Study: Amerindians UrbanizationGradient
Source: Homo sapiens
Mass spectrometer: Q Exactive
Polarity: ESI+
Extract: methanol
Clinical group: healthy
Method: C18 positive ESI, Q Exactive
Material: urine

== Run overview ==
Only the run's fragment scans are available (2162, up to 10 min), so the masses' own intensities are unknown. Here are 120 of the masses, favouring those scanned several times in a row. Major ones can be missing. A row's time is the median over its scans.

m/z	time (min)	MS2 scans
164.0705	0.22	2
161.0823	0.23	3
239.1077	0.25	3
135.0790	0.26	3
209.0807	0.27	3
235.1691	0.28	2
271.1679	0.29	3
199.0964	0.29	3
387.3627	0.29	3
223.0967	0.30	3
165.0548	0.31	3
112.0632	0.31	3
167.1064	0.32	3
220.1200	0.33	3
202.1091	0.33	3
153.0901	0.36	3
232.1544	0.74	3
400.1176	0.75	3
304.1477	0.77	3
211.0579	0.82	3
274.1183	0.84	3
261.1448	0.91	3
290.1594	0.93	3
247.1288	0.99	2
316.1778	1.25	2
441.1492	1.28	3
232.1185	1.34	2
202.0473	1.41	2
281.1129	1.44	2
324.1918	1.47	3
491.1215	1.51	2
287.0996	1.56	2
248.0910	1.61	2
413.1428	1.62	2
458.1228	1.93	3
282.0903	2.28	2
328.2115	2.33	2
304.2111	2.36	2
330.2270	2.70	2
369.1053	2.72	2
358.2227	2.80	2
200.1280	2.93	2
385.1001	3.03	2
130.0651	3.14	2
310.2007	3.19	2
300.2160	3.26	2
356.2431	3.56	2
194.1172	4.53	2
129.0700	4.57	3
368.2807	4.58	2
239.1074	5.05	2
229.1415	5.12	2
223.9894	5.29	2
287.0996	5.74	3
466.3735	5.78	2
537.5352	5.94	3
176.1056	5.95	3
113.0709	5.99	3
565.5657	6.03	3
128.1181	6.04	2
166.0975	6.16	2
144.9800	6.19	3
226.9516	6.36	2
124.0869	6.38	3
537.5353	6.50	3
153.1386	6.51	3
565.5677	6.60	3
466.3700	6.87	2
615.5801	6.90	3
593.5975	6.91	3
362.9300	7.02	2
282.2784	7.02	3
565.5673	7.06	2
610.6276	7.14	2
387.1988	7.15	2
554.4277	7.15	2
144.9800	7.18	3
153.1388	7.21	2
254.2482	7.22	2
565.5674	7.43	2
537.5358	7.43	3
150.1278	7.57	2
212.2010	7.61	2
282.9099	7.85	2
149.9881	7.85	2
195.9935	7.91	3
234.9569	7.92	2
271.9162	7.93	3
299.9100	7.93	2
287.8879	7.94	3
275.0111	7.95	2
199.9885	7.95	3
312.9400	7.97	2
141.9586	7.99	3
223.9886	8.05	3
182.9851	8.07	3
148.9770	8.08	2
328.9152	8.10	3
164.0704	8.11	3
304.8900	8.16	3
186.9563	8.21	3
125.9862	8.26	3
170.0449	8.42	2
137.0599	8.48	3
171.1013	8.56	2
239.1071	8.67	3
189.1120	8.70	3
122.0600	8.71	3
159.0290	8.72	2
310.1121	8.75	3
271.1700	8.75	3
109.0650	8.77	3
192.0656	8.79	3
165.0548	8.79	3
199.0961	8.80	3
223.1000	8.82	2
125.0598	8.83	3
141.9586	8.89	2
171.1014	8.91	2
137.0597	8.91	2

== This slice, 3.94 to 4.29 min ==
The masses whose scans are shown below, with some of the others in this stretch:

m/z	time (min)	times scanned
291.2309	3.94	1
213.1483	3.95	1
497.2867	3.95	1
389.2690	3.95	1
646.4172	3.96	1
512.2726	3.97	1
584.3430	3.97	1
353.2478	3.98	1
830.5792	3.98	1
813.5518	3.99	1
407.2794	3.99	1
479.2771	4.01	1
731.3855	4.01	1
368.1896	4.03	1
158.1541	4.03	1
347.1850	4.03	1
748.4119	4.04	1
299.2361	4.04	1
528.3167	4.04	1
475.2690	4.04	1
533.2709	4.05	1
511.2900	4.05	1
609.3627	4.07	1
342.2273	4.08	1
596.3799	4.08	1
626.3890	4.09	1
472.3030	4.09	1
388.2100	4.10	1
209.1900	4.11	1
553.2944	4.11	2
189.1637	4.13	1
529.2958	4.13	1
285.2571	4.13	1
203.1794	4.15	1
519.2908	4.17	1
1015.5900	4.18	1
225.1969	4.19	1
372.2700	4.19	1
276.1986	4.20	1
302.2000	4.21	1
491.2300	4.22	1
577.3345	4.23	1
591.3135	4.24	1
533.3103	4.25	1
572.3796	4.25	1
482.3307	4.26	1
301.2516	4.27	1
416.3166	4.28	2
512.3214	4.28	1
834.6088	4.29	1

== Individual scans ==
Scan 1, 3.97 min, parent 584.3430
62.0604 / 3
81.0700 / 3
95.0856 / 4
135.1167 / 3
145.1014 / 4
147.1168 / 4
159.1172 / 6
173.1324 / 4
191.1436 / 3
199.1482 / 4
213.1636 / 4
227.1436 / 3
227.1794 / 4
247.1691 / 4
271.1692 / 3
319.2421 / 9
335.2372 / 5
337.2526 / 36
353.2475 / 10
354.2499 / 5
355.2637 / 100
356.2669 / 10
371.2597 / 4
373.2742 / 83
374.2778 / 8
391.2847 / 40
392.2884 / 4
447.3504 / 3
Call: Likely formula C30H46O10 ([M+NH4]+, ion C30H50NO10+). Class: Steroids and steroid derivatives.
Peak assignments:
95.0856: C7H11+
159.1172: C12H15+
173.1324: C13H17+
199.1482: C15H19+
213.1636: C16H21+
319.2421: C24H31+
355.2637: C24H35O2+
373.2742: C24H37O3+
391.2847: C24H39O4+

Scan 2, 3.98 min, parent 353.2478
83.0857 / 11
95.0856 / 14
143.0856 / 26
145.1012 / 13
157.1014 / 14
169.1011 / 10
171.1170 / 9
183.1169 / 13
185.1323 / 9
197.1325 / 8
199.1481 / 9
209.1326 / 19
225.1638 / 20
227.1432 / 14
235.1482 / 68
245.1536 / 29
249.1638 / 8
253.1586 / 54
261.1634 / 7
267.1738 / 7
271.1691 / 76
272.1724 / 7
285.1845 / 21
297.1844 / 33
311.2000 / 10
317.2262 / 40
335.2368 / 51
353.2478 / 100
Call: Composition C24H33O2+; not identified further.
Peak assignments:
83.0857: C6H11+
95.0856: C7H11+
143.0856: C11H11+
145.1012: C11H13+
157.1014: C12H13+
169.1011: C13H13+
171.1170: C13H15+
183.1169: C14H15+
185.1323: C14H17+
197.1325: C15H17+
199.1481: C15H19+
209.1326: C16H17+
225.1638: C17H21+
227.1432: C16H19O+
235.1482: C18H19+
245.1536: C16H21O2+
249.1638: C19H21+
253.1586: C18H21O+
267.1738: C19H23O+ (loss of C5H10O)
271.1691: C18H23O2+ (loss of C6H10)
285.1845: C19H25O2+ (loss of C5H8)
297.1844: C20H25O2+ (loss of C4H8)
311.2000: C21H27O2+ (loss of C3H6)
317.2262: C24H29+ (loss of 2 H2O)
335.2368: C24H31O+ (loss of H2O)
353.2478: precursor

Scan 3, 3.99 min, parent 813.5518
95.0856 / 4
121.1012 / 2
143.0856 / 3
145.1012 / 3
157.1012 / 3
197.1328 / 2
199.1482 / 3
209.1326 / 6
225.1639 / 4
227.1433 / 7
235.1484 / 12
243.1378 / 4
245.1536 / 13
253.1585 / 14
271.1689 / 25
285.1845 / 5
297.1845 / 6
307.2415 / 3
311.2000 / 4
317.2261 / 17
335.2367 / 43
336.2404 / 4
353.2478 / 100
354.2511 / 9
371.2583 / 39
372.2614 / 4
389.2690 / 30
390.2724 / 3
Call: Composition C48H77O10+; not identified further. Class: Steroids and steroid derivatives.
Peak assignments:
209.1326: C16H17+
225.1639: C17H21+
227.1433: C16H19O+
235.1484: C18H19+
243.1378: C16H19O2+
245.1536: C16H21O2+
253.1585: C18H21O+
271.1689: C18H23O2+
285.1845: C19H25O2+
297.1845: C20H25O2+
311.2000: C21H27O2+
317.2261: C24H29+
335.2367: C24H31O+
353.2478: C24H33O2+
371.2583: C24H35O3+
389.2690: C24H37O4+

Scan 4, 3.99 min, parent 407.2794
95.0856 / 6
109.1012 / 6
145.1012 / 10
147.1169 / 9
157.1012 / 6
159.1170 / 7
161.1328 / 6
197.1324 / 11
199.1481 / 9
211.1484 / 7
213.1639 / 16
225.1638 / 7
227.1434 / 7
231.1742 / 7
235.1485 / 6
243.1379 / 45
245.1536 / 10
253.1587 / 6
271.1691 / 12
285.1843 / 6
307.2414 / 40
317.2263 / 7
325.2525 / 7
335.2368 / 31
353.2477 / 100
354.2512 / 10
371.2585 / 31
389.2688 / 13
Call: [M+H]+ of 3-alpha-7-beta-12-keto (C24H38O5); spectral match. CC(CCC(=O)O)C1CCC2C3C(O)CC4CC(O)CCC4(C)C3CC(=O)C12C.
Peak assignments:
95.0856: C7H11+
109.1012: C8H13+
145.1012: C11H13+
147.1169: C11H15+
157.1012: C12H13+
159.1170: C12H15+
161.1328: C12H17+
197.1324: C15H17+
199.1481: C15H19+
211.1484: C16H19+
213.1639: C16H21+
231.1742: C16H23O+
245.1536: C16H21O2+
307.2414: C23H31+
317.2263: C24H29+
325.2525: C23H33O+
335.2368: C24H31O+
353.2477: C24H33O2+ (loss of 3 H2O)
371.2585: C24H35O3+ (loss of 2 H2O)
389.2688: C24H37O4+ (loss of H2O)

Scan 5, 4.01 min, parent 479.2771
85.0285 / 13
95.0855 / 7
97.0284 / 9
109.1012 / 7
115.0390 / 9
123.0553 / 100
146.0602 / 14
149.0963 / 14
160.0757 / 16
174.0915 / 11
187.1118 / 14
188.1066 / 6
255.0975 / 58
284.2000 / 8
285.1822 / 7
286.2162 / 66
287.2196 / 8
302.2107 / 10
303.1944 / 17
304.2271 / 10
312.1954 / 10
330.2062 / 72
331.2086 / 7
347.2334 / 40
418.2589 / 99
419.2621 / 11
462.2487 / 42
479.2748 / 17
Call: Composition C25H39N2O7+; not identified further.
Peak assignments:
85.0285: C4H5O2+
95.0855: C7H11+
97.0284: C5H5O2+
109.1012: C8H13+
115.0390: C5H7O3+
123.0553: C6H7N2O+
146.0602: C9H8NO+
149.0963: C10H13O+
160.0757: C10H10NO+
174.0915: C11H12NO+
187.1118: C13H15O+
188.1066: C12H14NO+
255.0975: C11H15N2O5+
284.2000: C19H26NO+
285.1822: C14H25N2O4+
286.2162: C19H28NO+
302.2107: C19H28NO2+
303.1944: C19H27O3+
304.2271: C19H30NO2+
312.1954: C20H26NO2+
330.2062: C20H28NO3+
347.2334: C20H31N2O3+
418.2589: C24H36NO5+ (loss of CH3NO2)
462.2487: C25H36NO7+ (loss of NH3)
479.2748: precursor

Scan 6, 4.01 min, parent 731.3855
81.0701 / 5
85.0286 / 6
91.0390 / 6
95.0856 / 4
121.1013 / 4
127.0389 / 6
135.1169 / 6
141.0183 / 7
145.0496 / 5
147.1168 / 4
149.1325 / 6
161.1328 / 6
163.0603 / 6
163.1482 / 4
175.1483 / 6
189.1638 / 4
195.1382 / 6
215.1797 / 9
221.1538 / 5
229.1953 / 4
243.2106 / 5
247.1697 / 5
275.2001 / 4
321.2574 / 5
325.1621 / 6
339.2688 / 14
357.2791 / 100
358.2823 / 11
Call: Composition C36H59O15+; not identified further. Class: Steroids and steroid derivatives.
Peak assignments:
81.0701: C6H9+
85.0286: C4H5O2+
91.0390: C3H7O3+
95.0856: C7H11+
127.0389: C6H7O3+
135.1169: C10H15+
141.0183: C6H5O4+
145.0496: C6H9O4+
147.1168: C11H15+
149.1325: C11H17+
161.1328: C12H17+
163.0603: C6H11O5+
175.1483: C13H19+
195.1382: C12H19O2+
215.1797: C16H23+
221.1538: C14H21O2+
229.1953: C17H25+
243.2106: C18H27+
247.1697: C16H23O2+
321.2574: C24H33+
339.2688: C24H35O+
357.2791: C24H37O2+

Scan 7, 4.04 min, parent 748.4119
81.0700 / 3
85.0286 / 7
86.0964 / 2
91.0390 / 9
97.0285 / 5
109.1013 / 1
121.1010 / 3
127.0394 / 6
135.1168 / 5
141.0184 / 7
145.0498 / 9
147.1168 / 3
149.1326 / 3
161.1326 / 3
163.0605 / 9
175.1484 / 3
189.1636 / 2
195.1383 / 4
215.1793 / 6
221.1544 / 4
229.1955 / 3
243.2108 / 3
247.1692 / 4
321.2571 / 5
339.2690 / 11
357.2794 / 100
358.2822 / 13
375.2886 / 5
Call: Likely formula C36H58O15 ([M+NH4]+, ion C36H62NO15+). Class: Steroids and steroid derivatives.
Peak assignments:
85.0286: C4H5O2+
91.0390: C3H7O3+
97.0285: C5H5O2+
127.0394: C6H7O3+
135.1168: C10H15+
141.0184: C6H5O4+
145.0498: C6H9O4+
163.0605: C6H11O5+
195.1383: C12H19O2+
215.1793: C16H23+
321.2571: C24H33+
339.2690: C24H35O+
357.2794: C24H37O2+
375.2886: C24H39O3+

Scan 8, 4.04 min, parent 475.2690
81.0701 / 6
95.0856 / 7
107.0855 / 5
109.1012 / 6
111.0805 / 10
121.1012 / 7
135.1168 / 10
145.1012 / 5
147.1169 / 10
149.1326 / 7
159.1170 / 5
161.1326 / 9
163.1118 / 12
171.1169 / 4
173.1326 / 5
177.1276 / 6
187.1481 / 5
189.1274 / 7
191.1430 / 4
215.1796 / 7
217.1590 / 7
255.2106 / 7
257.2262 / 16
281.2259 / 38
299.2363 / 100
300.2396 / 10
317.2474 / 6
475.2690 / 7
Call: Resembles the [M+H-2H2O]+ spectrum of a known compound (CC(CCC(=O)O)C1CCC2C3CCC4CC(OC5OC(C(=O)O)C(O)C(O)C5O)CCC4(C)C3CC(O)C12C, m/z 533.3109); the precursor differs by -C3H6O. Ion formula C27H39O7+. The formula is firmer than the structure.
Peak assignments:
107.0855: C8H11+
109.1012: C8H13+
121.1012: C9H13+
135.1168: C10H15+
147.1169: C11H15+
149.1326: C11H17+
159.1170: C12H15+
161.1326: C12H17+
163.1118: C11H15O+
171.1169: C13H15+
177.1276: C12H17O+
187.1481: C14H19+
189.1274: C13H17O+
191.1430: C13H19O+
215.1796: C16H23+
217.1590: C15H21O+
257.2262: C19H29+
281.2259: C21H29+
299.2363: C21H31O+
475.2690: precursor

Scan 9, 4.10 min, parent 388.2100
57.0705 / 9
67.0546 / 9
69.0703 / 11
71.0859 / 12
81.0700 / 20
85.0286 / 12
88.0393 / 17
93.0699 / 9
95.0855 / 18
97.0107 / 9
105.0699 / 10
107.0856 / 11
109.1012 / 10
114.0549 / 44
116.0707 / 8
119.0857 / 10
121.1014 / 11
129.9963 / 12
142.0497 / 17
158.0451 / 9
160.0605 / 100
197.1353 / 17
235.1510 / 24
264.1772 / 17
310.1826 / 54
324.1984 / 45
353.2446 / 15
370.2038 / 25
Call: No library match. No confident formula. Fragments with one fitting formula: 142.0497 C6H8NO3+, 121.1014 C9H13+, 119.0857 C9H11+, 116.0707 C5H10NO2+, 114.0549 C5H8NO2+, 109.1012 C8H13+, 107.0856 C8H11+, 105.0699 C8H9+, 95.0855 C7H11+, 93.0699 C7H9+, 88.0393 C3H6NO2+, 85.0286 C4H5O2+, 81.0700 C6H9+, 71.0859 C5H11+, 69.0703 C5H9+, 67.0546 C5H7+, 57.0705 C4H9+.

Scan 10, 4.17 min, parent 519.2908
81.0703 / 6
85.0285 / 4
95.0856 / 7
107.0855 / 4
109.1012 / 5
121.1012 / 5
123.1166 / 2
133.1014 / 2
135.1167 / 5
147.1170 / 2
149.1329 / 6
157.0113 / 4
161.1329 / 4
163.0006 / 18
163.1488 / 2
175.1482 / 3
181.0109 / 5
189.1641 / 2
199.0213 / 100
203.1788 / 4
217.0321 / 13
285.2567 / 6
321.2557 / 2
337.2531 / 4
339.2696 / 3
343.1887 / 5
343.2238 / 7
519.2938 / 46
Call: Composition C27H44NaO8+; not identified further. Class: Steroids and steroid derivatives.
Peak assignments:
81.0703: C6H9+
95.0856: C7H11+
109.1012: C8H13+
121.1012: C9H13+
135.1167: C10H15+
149.1329: C11H17+
163.0006: C6H4NaO4+
181.0109: C6H6NaO5+
199.0213: C6H8NaO6+
217.0321: C6H10NaO7+
343.1887: C19H28NaO4+
343.2238: C20H32NaO3+
519.2938: precursor

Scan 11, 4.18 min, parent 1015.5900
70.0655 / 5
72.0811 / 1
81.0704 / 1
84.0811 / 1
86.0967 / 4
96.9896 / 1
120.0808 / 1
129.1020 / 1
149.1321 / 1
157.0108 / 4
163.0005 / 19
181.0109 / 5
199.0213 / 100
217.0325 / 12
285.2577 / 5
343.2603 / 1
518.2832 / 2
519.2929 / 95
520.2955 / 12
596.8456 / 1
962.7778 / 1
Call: Tentatively Pregnanediol glucuronide, CC(O)C1CCC2C3CCC4CC(OC5OC(C(=O)O)C(O)C(O)C5O)CCC4(C)C3CCC12C or a related isomer (C27H44O8, [2M+Na]+). Class: Steroids and steroid derivatives. Another ion of the same compound would help confirm this.
Peak assignments:
157.0108: C4H6NaO5+
163.0005: C6H4NaO4+
181.0109: C6H6NaO5+
199.0213: C6H8NaO6+
217.0325: C6H10NaO7+
285.2577: C21H33+

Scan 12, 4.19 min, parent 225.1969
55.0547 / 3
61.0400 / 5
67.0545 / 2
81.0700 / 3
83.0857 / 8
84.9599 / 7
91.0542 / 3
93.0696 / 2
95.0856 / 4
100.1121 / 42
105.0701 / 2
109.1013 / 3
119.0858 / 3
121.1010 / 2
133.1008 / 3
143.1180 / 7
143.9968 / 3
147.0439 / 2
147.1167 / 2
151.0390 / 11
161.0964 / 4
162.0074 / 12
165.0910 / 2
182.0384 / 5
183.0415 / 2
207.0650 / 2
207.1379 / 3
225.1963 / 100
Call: [M+H]+ of C13H24N2O; best candidate, uncertain: Dicyclohexylurea, O=C(NC1CCCCC1)NC1CCCCC1.
Structure candidates for C13H24N2O [M+H]+, most likely first:
Dicyclohexylurea, O=C(NC1CCCCC1)NC1CCCCC1 0.65
other 0.35
Peak assignments:
55.0547: C4H7+
67.0545: C5H7+
81.0700: C6H9+
83.0857: C6H11+
91.0542: C7H7+
93.0696: C7H9+
95.0856: C7H11+
100.1121: C6H14N+
105.0701: C8H9+
109.1013: C8H13+
119.0858: C9H11+
121.1010: C9H13+
133.1008: C10H13+
143.1180: C7H15N2O+ (loss of C6H10)
147.1167: C11H15+
225.1963: precursor

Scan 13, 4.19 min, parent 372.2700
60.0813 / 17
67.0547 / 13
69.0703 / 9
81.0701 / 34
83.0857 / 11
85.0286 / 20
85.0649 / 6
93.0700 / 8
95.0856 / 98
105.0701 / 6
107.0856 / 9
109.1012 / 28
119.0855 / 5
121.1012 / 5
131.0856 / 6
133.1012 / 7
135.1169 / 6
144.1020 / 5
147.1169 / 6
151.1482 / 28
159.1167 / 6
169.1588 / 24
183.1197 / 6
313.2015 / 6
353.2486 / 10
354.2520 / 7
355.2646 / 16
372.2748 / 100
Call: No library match. Tentative formulas, best first: C27H34N+, score 0.08. Fragments with one fitting formula: 159.1167 C12H15+, 151.1482 C11H19+, 147.1169 C11H15+, 144.1020 C7H14NO2+, 135.1169 C10H15+, 133.1012 C10H13+, 131.0856 C10H11+, 121.1012 C9H13+, 119.0855 C9H11+, 109.1012 C8H13+, 107.0856 C8H11+, 105.0701 C8H9+, 95.0856 C7H11+, 93.0700 C7H9+, 85.0649 C5H9O+, 85.0286 C4H5O2+, 83.0857 C6H11+, 81.0701 C6H9+, 69.0703 C5H9+, 67.0547 C5H7+, 60.0813 C3H10N+. Often a marker: 85.0286 (the acylcarnitine marker); isomers are possible.

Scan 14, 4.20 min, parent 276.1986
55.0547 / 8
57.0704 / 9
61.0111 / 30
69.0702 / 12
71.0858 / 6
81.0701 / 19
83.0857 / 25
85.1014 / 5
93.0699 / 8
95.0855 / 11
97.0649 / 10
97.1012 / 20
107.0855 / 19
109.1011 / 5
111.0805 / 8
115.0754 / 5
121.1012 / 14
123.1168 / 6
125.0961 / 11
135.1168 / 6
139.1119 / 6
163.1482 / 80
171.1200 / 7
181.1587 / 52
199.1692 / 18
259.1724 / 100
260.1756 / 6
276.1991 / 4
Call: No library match. Tentative formulas, best first: C14H30NO2S+, score 0.81. Top candidate: [M+H]+ of C14H29NO2S. Assuming C14H30NO2S+: assigned product ions: 259.1724 C14H27O2S+, 199.1692 C12H23O2+, 181.1587 C12H21O+, 171.1200 C10H19S+, 163.1482 C12H19+, 139.1119 C9H15O+, 135.1168 C10H15+, 125.0961 C8H13O+, 123.1168 C9H15+, 121.1012 C9H13+, 115.0754 C6H11O2+, 111.0805 C7H11O+, 109.1011 C8H13+, 107.0855 C8H11+, 97.1012 C7H13+, 97.0649 C6H9O+, 95.0855 C7H11+, 93.0699 C7H9+, 85.1014 C6H13+, 83.0857 C6H11+, 81.0701 C6H9+, 71.0858 C5H11+, 69.0702 C5H9+, 61.0111 C2H5S+, 57.0704 C4H9+, 55.0547 C4H7+. Precursor loses NH3 to 259.1724.

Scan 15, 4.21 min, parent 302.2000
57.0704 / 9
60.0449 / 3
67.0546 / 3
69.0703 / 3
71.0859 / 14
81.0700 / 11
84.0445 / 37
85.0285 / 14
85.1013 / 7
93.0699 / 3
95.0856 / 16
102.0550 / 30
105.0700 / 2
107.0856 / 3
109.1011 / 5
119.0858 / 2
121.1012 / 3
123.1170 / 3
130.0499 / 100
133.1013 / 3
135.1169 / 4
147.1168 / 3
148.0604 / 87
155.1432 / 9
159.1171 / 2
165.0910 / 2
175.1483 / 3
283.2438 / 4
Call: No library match. No confident formula. Fragments with one fitting formula: 155.1432 C10H19O+, 109.1011 C8H13+, 102.0550 C4H8NO2+, 95.0856 C7H11+, 85.1013 C6H13+, 85.0285 C4H5O2+, 84.0445 C4H6NO+, 81.0700 C6H9+, 71.0859 C5H11+, 57.0704 C4H9+. Often a marker: 84.0445 (glutamate or glutamine fragment); isomers are possible.

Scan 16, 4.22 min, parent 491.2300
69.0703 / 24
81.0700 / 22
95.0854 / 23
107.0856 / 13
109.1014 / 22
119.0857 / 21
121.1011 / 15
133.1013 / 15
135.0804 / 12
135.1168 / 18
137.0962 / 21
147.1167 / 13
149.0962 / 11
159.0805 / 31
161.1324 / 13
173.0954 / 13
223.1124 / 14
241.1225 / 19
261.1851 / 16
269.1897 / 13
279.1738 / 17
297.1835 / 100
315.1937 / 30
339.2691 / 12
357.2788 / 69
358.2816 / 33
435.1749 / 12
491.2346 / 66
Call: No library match. No confident formula. Fragments with one fitting formula: 161.1324 C12H17+, 149.0962 C10H13O+, 147.1167 C11H15+, 137.0962 C9H13O+, 135.1168 C10H15+, 133.1013 C10H13+, 121.1011 C9H13+, 119.0857 C9H11+, 109.1014 C8H13+, 107.0856 C8H11+, 95.0854 C7H11+, 81.0700 C6H9+, 69.0703 C5H9+.

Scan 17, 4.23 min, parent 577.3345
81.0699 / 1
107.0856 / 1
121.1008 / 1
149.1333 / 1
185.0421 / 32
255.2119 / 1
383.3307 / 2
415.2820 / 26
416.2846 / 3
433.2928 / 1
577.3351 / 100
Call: Tentatively CC(CCC(=O)OC1OC(CO)C(O)C(O)C1O)C1CCC2C3C(O)CC4CC(O)CCC4(C)C3CCC12C or a related isomer (C30H50O9, [M+Na]+). Class: Steroids and steroid derivatives.
Structure candidates for C30H50O9 [M+Na]+, most likely first:
CC(CCC(=O)OC1OC(CO)C(O)C(O)C1O)C1CCC2C3C(O)CC4CC(O)CCC4(C)C3CCC12C 0.10
deoxycholayl-24-galactoside, CC(CCC(=O)OC1OC(CO)C(O)C(O)C1O)C1CCC2C3CCC4CC(O)CCC4(C)C3CC(O)C12C 0.05
other 0.85
Peak assignments:
185.0421: C6H10NaO5+
415.2820: C24H40NaO4+
577.3351: precursor

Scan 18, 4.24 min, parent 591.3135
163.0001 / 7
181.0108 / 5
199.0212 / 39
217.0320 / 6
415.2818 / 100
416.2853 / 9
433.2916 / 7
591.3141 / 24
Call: Likely formula C30H48O10 ([M+Na]+, ion C30H48NaO10+). Class: Steroids and steroid derivatives.
Structure candidates for C30H48O10 [M+Na]+, most likely first:
chenodeoxycholoyl-24-O-(beta-glucuronate), CC(CCC(=O)OC1OC(C(=O)O)C(O)C(O)C1O)C1CCC2C3C(O)CC4CC(O)CCC4(C)C3CCC12C 0.18
hyodeoxycholate 6-O-(beta-glucuronate), CC(CCC(=O)O)C1CCC2C3CC(OC4OC(C(=O)O)C(O)C(O)C4O)C4CC(O)CCC4(C)C3CCC12C 0.10
CC(CCC(=O)O)C1CCC2C3C(O)CC4CC(OC5OC(C(=O)O)C(O)C(O)C5O)CCC4(C)C3CCC12C 0.07
deoxycholoyl-24-O-(beta-glucuronate), CC(CCC(=O)OC1OC(C(=O)O)C(O)C(O)C1O)C1CCC2C3CCC4CC(O)CCC4(C)C3CC(O)C12C 0.07
other 0.58
Peak assignments:
163.0001: C6H4NaO4+
181.0108: C6H6NaO5+
199.0212: C6H8NaO6+
217.0320: C6H10NaO7+
415.2818: C24H40NaO4+
433.2916: C24H42NaO5+
591.3141: precursor

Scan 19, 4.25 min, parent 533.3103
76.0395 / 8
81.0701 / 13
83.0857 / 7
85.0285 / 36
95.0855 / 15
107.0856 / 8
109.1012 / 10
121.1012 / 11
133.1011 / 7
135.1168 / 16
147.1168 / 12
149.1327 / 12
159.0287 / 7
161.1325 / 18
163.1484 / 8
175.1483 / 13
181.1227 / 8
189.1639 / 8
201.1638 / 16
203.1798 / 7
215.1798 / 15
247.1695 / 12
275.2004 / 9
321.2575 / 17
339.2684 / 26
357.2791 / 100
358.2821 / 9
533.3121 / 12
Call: Composition C30H45O8+; not identified further. Class: Steroids and steroid derivatives.
Peak assignments:
81.0701: C6H9+
83.0857: C6H11+
85.0285: C4H5O2+
95.0855: C7H11+
107.0856: C8H11+
109.1012: C8H13+
121.1012: C9H13+
133.1011: C10H13+
135.1168: C10H15+
147.1168: C11H15+
149.1327: C11H17+
159.0287: C6H7O5+
161.1325: C12H17+
163.1484: C12H19+
175.1483: C13H19+
181.1227: C11H17O2+
189.1639: C14H21+
201.1638: C15H21+
203.1798: C15H23+
215.1798: C16H23+
247.1695: C16H23O2+
275.2004: C18H27O2+
321.2575: C24H33+
339.2684: C24H35O+
357.2791: C24H37O2+
533.3121: precursor

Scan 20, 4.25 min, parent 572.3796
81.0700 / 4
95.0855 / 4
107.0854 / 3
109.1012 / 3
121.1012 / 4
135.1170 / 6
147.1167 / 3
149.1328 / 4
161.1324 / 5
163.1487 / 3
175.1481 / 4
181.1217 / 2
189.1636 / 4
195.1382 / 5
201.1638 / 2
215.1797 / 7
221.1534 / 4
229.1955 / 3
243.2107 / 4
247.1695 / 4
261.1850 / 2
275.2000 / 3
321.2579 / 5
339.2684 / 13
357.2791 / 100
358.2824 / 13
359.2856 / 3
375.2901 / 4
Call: Elutes with scan 17, and together they fit one molecule, C30H50O9, as [M+Na]+ there and [M+NH4]+ here. That would make the ion C30H54NO9+.

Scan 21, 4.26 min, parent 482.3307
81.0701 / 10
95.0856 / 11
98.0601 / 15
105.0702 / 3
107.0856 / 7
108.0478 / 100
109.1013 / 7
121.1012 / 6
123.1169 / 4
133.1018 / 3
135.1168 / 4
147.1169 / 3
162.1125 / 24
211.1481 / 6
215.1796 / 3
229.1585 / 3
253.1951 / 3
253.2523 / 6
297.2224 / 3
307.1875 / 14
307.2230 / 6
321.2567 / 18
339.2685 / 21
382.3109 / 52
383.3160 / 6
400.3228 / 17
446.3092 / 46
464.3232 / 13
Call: Likely formula C27H47NO4S ([M+H]+, ion C27H48NO4S+). Class: Steroids and steroid derivatives.
Structure candidates for C27H47NO4S [M+H]+, most likely first:
CC(CCC(=O)NCCS(C)=O)C1CCC2C3C(O)CC4CC(O)CCC4(C)C3CCC12C 0.16
CC(CCC(=O)NCCS(C)=O)C1CCC2C3CCC4CC(O)CCC4(C)C3CC(O)C12C 0.15
CC(CCC(=O)NCCS(C)=O)C1CCC2C3CC(O)C4CC(O)CCC4(C)C3CCC12C (in silico) 0.03
other 0.66
Peak assignments:
81.0701: C6H9+
95.0856: C7H11+
98.0601: C5H8NO+
107.0856: C8H11+
108.0478: C3H10NOS+
109.1013: C8H13+
121.1012: C9H13+
162.1125: C7H16NO3+
211.1481: C16H19+
253.2523: C17H33O+
321.2567: C24H33+
339.2685: C24H35O+
382.3109: C26H40NO+
446.3092: C27H44NO2S+ (loss of 2 H2O)

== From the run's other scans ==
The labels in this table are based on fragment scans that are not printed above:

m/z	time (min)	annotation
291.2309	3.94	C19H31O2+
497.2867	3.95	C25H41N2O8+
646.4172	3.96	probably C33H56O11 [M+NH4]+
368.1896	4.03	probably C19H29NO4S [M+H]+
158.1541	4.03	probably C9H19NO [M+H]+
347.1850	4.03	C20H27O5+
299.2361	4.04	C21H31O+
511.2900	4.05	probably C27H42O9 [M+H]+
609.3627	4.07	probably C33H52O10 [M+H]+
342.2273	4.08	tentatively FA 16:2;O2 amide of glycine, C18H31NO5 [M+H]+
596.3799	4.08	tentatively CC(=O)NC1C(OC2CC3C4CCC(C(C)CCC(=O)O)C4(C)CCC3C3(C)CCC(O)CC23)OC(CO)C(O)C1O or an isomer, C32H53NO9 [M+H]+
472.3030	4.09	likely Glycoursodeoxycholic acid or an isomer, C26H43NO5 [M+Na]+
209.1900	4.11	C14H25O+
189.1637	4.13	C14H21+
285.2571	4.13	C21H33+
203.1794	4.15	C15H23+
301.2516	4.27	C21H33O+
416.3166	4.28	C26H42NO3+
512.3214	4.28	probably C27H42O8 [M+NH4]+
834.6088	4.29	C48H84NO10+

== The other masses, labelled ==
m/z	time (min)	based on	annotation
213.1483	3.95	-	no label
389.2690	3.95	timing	probably [M+H-H2O]+ of the molecule that gives 407.2794 (putatively 3-alpha-7-beta-12-keto)
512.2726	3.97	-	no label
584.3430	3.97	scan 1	probably C30H46O10 [M+NH4]+
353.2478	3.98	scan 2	C24H33O2+
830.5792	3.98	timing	probably [2M+NH4]+ of the molecule that gives 407.2794 (putatively 3-alpha-7-beta-12-keto)
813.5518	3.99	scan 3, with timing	probably [2M+H]+ of the molecule that gives 407.2794 (putatively 3-alpha-7-beta-12-keto)
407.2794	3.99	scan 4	putatively 3-alpha-7-beta-12-keto, C24H38O5 [M+H]+
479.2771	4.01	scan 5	C25H39N2O7+
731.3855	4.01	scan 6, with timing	probably [M+H]+ of the molecule that gives 748.4119 (C36H58O15)
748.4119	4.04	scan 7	probably C36H58O15 [M+NH4]+
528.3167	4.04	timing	probably [M+NH4]+ of the molecule that gives 511.2900 (C27H42O9)
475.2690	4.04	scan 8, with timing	probably [M+H-2H2O]+ of the molecule that gives 511.2900 (C27H42O9)
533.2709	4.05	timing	probably [M+Na]+ of the molecule that gives 511.2900 (C27H42O9)
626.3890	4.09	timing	probably [M+NH4]+ of the molecule that gives 609.3627 (C33H52O10)
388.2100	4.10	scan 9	no label
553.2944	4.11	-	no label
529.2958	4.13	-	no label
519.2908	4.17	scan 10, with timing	probably [M+Na]+ of the molecule that gives 1015.5900 (tentatively Pregnanediol glucuronide or an isomer)
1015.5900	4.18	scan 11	tentatively Pregnanediol glucuronide or an isomer, C27H44O8 [2M+Na]+
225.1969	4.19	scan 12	tentatively Dicyclohexylurea, C13H24N2O [M+H]+, usually a lab contaminant
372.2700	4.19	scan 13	no label
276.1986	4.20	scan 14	no label
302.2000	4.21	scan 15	no label
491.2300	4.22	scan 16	no label
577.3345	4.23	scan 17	tentatively CC(CCC(=O)OC1OC(CO)C(O)C(O)C1O)C1CCC2C3C(O)CC4CC(O)CCC4(C)C3CCC12C or an isomer, C30H50O9 [M+Na]+
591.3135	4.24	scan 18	probably C30H48O10 [M+Na]+
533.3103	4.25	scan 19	C30H45O8+
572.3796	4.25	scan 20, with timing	probably [M+NH4]+ of the molecule that gives 577.3345 (C30H50O9)
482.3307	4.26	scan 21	probably C27H47NO4S [M+H]+

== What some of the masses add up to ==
- At 3.99 min, 4 masses probably come from one molecule, putatively 3-alpha-7-beta-12-keto (C24H38O5): 407.2794 [M+H]+, 389.2690 [M+H-H2O]+, 813.5518 [2M+H]+ and 830.5792 [2M+NH4]+.
- At 4.04 min, 2 masses probably come from one molecule, C36H58O15: 748.4119 [M+NH4]+ and 731.3855 [M+H]+.
- At 4.05 min, 4 masses probably come from one molecule, C27H42O9: 511.2900 [M+H]+, 533.2709 [M+Na]+, 528.3167 [M+NH4]+ and 475.2690 [M+H-2H2O]+.
- At 4.07 min, 2 masses probably come from one molecule, C33H52O10: 609.3627 [M+H]+ and 626.3890 [M+NH4]+.
- At 4.18 min, 2 masses probably come from one molecule, tentatively Pregnanediol glucuronide or an isomer (C27H44O8): 1015.5900 [2M+Na]+ and 519.2908 [M+Na]+.
- At 4.23 min, 2 masses probably come from one molecule, tentatively CC(CCC(=O)OC1OC(CO)C(O)C(O)C1O)C1CCC2C3C(O)CC4CC(O)CCC4(C)C3CCC12C or an isomer (C30H50O9): 577.3345 [M+Na]+ and 572.3796 [M+NH4]+.